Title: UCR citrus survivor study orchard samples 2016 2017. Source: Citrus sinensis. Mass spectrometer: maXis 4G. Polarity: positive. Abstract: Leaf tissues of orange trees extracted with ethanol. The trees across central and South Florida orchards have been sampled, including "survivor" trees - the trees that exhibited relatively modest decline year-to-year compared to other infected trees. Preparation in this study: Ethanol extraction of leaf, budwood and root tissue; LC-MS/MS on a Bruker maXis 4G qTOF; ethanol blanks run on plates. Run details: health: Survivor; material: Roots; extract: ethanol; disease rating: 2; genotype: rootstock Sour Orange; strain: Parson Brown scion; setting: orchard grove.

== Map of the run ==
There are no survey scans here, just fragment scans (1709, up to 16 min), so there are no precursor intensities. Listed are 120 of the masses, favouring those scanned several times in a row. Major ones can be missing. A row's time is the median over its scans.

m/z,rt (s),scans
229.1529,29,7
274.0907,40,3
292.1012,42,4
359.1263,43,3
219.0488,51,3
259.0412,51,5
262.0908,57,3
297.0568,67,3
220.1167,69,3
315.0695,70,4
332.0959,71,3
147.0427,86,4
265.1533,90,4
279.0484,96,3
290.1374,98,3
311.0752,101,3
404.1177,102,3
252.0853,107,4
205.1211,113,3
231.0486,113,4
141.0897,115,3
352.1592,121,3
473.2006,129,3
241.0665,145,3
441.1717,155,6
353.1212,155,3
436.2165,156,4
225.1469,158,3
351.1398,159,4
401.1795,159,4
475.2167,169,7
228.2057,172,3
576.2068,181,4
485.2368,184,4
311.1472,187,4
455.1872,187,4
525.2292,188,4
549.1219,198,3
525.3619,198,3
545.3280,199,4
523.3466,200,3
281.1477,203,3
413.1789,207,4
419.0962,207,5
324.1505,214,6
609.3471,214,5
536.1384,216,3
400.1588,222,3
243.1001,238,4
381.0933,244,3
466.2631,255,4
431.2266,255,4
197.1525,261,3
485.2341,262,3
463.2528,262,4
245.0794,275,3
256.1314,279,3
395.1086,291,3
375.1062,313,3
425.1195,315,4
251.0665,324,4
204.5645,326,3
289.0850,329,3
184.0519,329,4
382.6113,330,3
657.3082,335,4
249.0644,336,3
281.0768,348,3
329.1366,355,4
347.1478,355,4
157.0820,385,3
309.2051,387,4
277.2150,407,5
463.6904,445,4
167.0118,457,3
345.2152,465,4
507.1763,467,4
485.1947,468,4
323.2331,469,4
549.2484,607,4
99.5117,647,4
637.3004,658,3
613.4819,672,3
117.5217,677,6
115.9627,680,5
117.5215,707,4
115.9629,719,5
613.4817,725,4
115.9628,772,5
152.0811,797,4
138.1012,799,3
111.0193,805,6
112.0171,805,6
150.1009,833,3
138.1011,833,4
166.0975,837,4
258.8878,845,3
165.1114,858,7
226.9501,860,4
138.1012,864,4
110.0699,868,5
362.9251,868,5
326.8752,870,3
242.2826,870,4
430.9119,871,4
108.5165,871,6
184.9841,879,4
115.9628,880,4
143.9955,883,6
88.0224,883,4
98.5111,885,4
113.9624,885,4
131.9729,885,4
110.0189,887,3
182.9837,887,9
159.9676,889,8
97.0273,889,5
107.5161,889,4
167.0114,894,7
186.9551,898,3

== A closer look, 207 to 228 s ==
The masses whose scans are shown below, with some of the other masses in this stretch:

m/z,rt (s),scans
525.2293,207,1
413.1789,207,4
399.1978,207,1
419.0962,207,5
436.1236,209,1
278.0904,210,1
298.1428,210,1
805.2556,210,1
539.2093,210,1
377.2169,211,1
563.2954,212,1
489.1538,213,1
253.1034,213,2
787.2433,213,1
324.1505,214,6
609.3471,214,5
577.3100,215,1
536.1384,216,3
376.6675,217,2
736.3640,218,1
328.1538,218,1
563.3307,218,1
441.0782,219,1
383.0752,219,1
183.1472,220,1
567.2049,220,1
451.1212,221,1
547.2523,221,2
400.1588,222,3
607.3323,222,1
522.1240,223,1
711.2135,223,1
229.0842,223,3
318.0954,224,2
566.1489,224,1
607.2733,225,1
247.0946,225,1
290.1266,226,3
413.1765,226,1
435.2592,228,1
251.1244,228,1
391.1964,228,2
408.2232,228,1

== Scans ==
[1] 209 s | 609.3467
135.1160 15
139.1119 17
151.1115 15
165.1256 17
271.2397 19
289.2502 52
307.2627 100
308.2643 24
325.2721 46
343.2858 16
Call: By mass alone: 135.1160 C10H15+. Formula: undetermined. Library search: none.

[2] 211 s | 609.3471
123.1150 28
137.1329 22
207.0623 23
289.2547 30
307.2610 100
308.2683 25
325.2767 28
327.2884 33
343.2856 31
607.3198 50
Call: Formula: undetermined. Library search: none.

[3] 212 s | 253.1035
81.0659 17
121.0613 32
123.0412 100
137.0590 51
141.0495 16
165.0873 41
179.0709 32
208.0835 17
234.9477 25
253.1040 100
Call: Precursor loses C5H8O4 to 121.0613. Formula: undetermined. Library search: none.

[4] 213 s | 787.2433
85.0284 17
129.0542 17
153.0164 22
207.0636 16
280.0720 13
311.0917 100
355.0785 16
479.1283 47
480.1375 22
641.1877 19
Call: Tentative composition C38H43O18+.
Fragment ions: 85.0284 = C4H5O2+; 129.0542 = C6H9O3+; 153.0164 = C7H5O4+; 207.0636 = C11H11O4+; 280.0720 = C17H12O4+•; 355.0785 = C19H15O7+; 479.1283 = C26H23O9+; 480.1375 = C26H24O9+•

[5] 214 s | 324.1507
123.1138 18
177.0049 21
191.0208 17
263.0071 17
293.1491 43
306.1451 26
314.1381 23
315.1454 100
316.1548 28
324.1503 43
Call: Formula: undetermined. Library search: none.

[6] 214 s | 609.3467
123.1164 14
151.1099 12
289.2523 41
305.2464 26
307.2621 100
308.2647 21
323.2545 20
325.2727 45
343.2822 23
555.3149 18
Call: Precursor loses 3 H2O to 555.3149. By mass alone: 123.1164 C9H15+. Formula: undetermined. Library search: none.

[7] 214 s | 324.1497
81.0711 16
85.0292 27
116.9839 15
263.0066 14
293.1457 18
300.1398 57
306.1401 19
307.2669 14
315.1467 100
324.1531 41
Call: Formula: undetermined. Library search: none.

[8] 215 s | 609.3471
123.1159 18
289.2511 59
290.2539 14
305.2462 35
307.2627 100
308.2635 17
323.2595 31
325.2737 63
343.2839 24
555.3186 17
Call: By mass alone: 123.1159 C9H15+. Formula: undetermined. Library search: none.

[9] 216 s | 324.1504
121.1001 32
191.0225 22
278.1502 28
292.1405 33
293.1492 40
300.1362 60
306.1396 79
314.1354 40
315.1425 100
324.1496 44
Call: Precursor loses H2O to 306.1396. By mass alone: 121.1001 C9H13+. Formula: undetermined. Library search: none.

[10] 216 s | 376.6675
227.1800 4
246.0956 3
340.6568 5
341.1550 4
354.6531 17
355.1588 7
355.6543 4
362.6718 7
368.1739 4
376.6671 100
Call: Reads as inorganic or metal-containing ion. This scan alone may not settle the call.

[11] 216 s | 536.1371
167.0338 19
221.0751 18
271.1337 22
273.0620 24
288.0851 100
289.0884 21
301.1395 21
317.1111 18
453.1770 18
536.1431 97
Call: Formula: undetermined. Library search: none.

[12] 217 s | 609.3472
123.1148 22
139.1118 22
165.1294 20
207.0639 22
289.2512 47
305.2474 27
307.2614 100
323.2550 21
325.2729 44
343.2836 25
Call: Formula: undetermined. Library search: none.

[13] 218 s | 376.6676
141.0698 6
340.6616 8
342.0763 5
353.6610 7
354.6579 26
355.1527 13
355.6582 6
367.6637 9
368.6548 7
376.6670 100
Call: Reads as inorganic or metal-containing ion. This scan alone may not settle the call.

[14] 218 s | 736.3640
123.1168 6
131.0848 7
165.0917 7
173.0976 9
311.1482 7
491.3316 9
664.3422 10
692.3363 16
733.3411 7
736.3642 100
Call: By mass alone: 131.0848 C10H11+. Formula: undetermined. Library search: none.

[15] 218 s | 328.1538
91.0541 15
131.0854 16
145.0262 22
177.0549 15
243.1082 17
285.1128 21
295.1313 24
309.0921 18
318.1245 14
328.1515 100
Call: Tentative composition C19H22NO4+. This scan alone may not settle the call.

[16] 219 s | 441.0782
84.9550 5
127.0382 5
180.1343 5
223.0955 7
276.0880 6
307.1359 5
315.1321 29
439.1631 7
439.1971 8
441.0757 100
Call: Tentative composition C20H18NaO10+. This scan alone may not settle the call.

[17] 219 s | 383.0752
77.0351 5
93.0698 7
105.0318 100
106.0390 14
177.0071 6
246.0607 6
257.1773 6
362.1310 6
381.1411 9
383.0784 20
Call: By mass alone: 106.0390 C5H4N3+, 93.0698 C7H9+. Formula: undetermined. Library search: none.

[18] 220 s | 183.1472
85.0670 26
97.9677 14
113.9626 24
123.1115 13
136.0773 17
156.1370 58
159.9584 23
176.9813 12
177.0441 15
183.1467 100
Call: Precursor loses HCN to 156.1370. By mass alone: 156.1370 C9H18NO+. Formula: undetermined. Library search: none.

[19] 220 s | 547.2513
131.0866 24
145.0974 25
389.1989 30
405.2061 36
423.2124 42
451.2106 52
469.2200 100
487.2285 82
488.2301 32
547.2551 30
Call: Tentative composition C29H39O10+. This scan alone may not settle the call.

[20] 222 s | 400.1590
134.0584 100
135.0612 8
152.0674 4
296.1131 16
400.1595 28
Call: Tentative composition C18H26NO9+.
Fragment ions: 134.0584 = C8H8NO+; 400.1595 = precursor
Candidates for C18H25NO9 [M+H]+, with the chance of each: CNc1ccccc1C(=O)OCC1OC(OC(C)(C)C(=O)O)C(O)C(O)C1O (in silico) (0.11); not listed (0.89)

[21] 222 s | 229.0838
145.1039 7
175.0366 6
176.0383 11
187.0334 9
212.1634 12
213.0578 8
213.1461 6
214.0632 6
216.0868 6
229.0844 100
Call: The ion is C14H13O3+. This scan alone may not settle the call.

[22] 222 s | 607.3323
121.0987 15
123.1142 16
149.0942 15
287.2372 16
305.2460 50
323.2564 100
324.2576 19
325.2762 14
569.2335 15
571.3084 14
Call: Precursor loses 2 H2O to 571.3084. Formula: undetermined. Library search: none.

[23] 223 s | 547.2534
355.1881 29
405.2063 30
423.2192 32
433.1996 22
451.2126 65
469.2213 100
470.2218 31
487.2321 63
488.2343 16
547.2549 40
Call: Tentative composition C29H39O10+. This scan alone may not settle the call.

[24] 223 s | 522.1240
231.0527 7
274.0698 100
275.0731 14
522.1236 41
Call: Candidate ion formulas, none certain: C27H21N3NaO7+ 0.08. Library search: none.

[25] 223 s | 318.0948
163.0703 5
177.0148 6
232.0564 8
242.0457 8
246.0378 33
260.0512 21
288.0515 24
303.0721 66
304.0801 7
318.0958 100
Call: C16H16NO6+; most likely C16H15NO6 as [M+H]+. No structure assigned. Likely class: Quinolines and derivatives.
Fragment ions: 246.0378 = C12H8NO5+; 303.0721 = C15H13NO6+•; 304.0801 = C15H14NO6+; 318.0958 = precursor

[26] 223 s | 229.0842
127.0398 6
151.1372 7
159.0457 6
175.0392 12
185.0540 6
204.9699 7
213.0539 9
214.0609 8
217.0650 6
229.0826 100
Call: Tentative composition C14H13O3+.

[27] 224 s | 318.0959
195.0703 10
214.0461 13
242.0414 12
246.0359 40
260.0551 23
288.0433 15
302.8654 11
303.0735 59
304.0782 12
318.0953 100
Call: Tentative composition C16H16NO6+. This scan alone may not settle the call.

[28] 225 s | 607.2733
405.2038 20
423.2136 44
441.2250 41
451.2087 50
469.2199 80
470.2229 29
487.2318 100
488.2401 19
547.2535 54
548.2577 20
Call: Tentative composition C31H43O12+. This scan alone may not settle the call.

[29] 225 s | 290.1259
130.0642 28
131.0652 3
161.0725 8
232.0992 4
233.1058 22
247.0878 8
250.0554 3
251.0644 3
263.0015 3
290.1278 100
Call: Tentative composition C18H16N3O+. This scan alone may not settle the call.
Fragment ions: 130.0642 = C9H8N+; 233.1058 = C16H13N2+; 290.1278 = precursor
Candidates for C18H15N3O [M+H]+, with the chance of each: 2-(1H-indol-3-ylmethyl)-3-methyl-2,7-naphthyridin-1-one, Cc1cc2ccncc2c(=O)n1Cc1c[nH]c2ccccc12 (0.13); not listed (0.87)

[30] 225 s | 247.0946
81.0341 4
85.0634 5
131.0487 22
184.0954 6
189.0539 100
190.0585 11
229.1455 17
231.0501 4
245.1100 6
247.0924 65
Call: Candidate ion formulas, none certain: C14H15O4+ 0.83. Top candidate: [M+H]+ of C14H14O4. If C14H15O4+: peaks explained: 189.0539 C11H9O3+, 131.0487 C9H7O+, 85.0634 C5H9O+. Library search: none.

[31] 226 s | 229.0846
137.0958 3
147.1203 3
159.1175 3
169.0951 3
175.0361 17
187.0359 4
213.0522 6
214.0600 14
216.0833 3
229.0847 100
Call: Tentative composition C14H13O3+.

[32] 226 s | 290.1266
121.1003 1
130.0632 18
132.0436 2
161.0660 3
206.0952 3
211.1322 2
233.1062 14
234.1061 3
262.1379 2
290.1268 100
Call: Tentative composition C18H16N3O+.
Fragment ions: 130.0632 = C9H8N+; 132.0436 = C8H6NO+; 206.0952 = C15H12N+; 233.1062 = C16H13N2+; 290.1268 = precursor
Candidates for C18H15N3O [M+H]+, with the chance of each: 2-(1H-indol-3-ylmethyl)-3-methyl-2,7-naphthyridin-1-one, Cc1cc2ccncc2c(=O)n1Cc1c[nH]c2ccccc12 (0.15); not listed (0.85)

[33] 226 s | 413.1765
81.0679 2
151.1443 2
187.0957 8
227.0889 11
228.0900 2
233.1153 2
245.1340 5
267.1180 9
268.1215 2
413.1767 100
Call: Tentative composition C20H29O9+. This scan alone may not settle the call.

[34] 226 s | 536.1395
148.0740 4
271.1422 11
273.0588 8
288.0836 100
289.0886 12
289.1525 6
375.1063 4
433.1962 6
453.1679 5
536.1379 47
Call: Tentative composition C24H26NO13+. This scan alone may not settle the call.
Fragment ions: 148.0740 = C9H10NO+; 273.0588 = C11H13O8+; 288.0836 = C15H14NO5+; 536.1379 = precursor

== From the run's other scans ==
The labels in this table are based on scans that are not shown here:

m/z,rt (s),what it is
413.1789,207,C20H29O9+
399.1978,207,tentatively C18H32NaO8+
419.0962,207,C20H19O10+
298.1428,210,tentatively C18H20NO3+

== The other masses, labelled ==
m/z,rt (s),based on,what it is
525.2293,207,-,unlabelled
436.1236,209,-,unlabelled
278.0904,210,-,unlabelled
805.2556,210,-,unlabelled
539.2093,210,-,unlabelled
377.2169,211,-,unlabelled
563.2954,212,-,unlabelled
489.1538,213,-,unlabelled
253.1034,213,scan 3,unlabelled
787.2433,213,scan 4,tentatively C38H43O18+
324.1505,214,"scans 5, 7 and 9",unlabelled
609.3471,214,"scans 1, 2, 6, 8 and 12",unlabelled
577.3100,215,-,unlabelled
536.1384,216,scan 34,tentatively C24H26NO13+
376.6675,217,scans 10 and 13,probably an inorganic or metal-containing ion
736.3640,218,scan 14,unlabelled
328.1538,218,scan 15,tentatively C19H22NO4+
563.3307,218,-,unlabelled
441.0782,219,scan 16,tentatively C20H18NaO10+
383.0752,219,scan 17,unlabelled
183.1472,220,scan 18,unlabelled
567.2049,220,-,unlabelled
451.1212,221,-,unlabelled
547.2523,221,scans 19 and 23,tentatively C29H39O10+
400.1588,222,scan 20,tentatively C18H26NO9+
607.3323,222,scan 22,unlabelled
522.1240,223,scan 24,unlabelled
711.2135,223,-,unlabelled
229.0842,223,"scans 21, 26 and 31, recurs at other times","probably C14H13O3+ (perhaps background, or a peak's tail)"
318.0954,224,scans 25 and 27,probably C16H15NO6 [M+H]+
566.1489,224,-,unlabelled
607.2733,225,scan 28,tentatively C31H43O12+
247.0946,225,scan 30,unlabelled
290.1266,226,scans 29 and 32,tentatively C18H16N3O+
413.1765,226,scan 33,tentatively C20H29O9+
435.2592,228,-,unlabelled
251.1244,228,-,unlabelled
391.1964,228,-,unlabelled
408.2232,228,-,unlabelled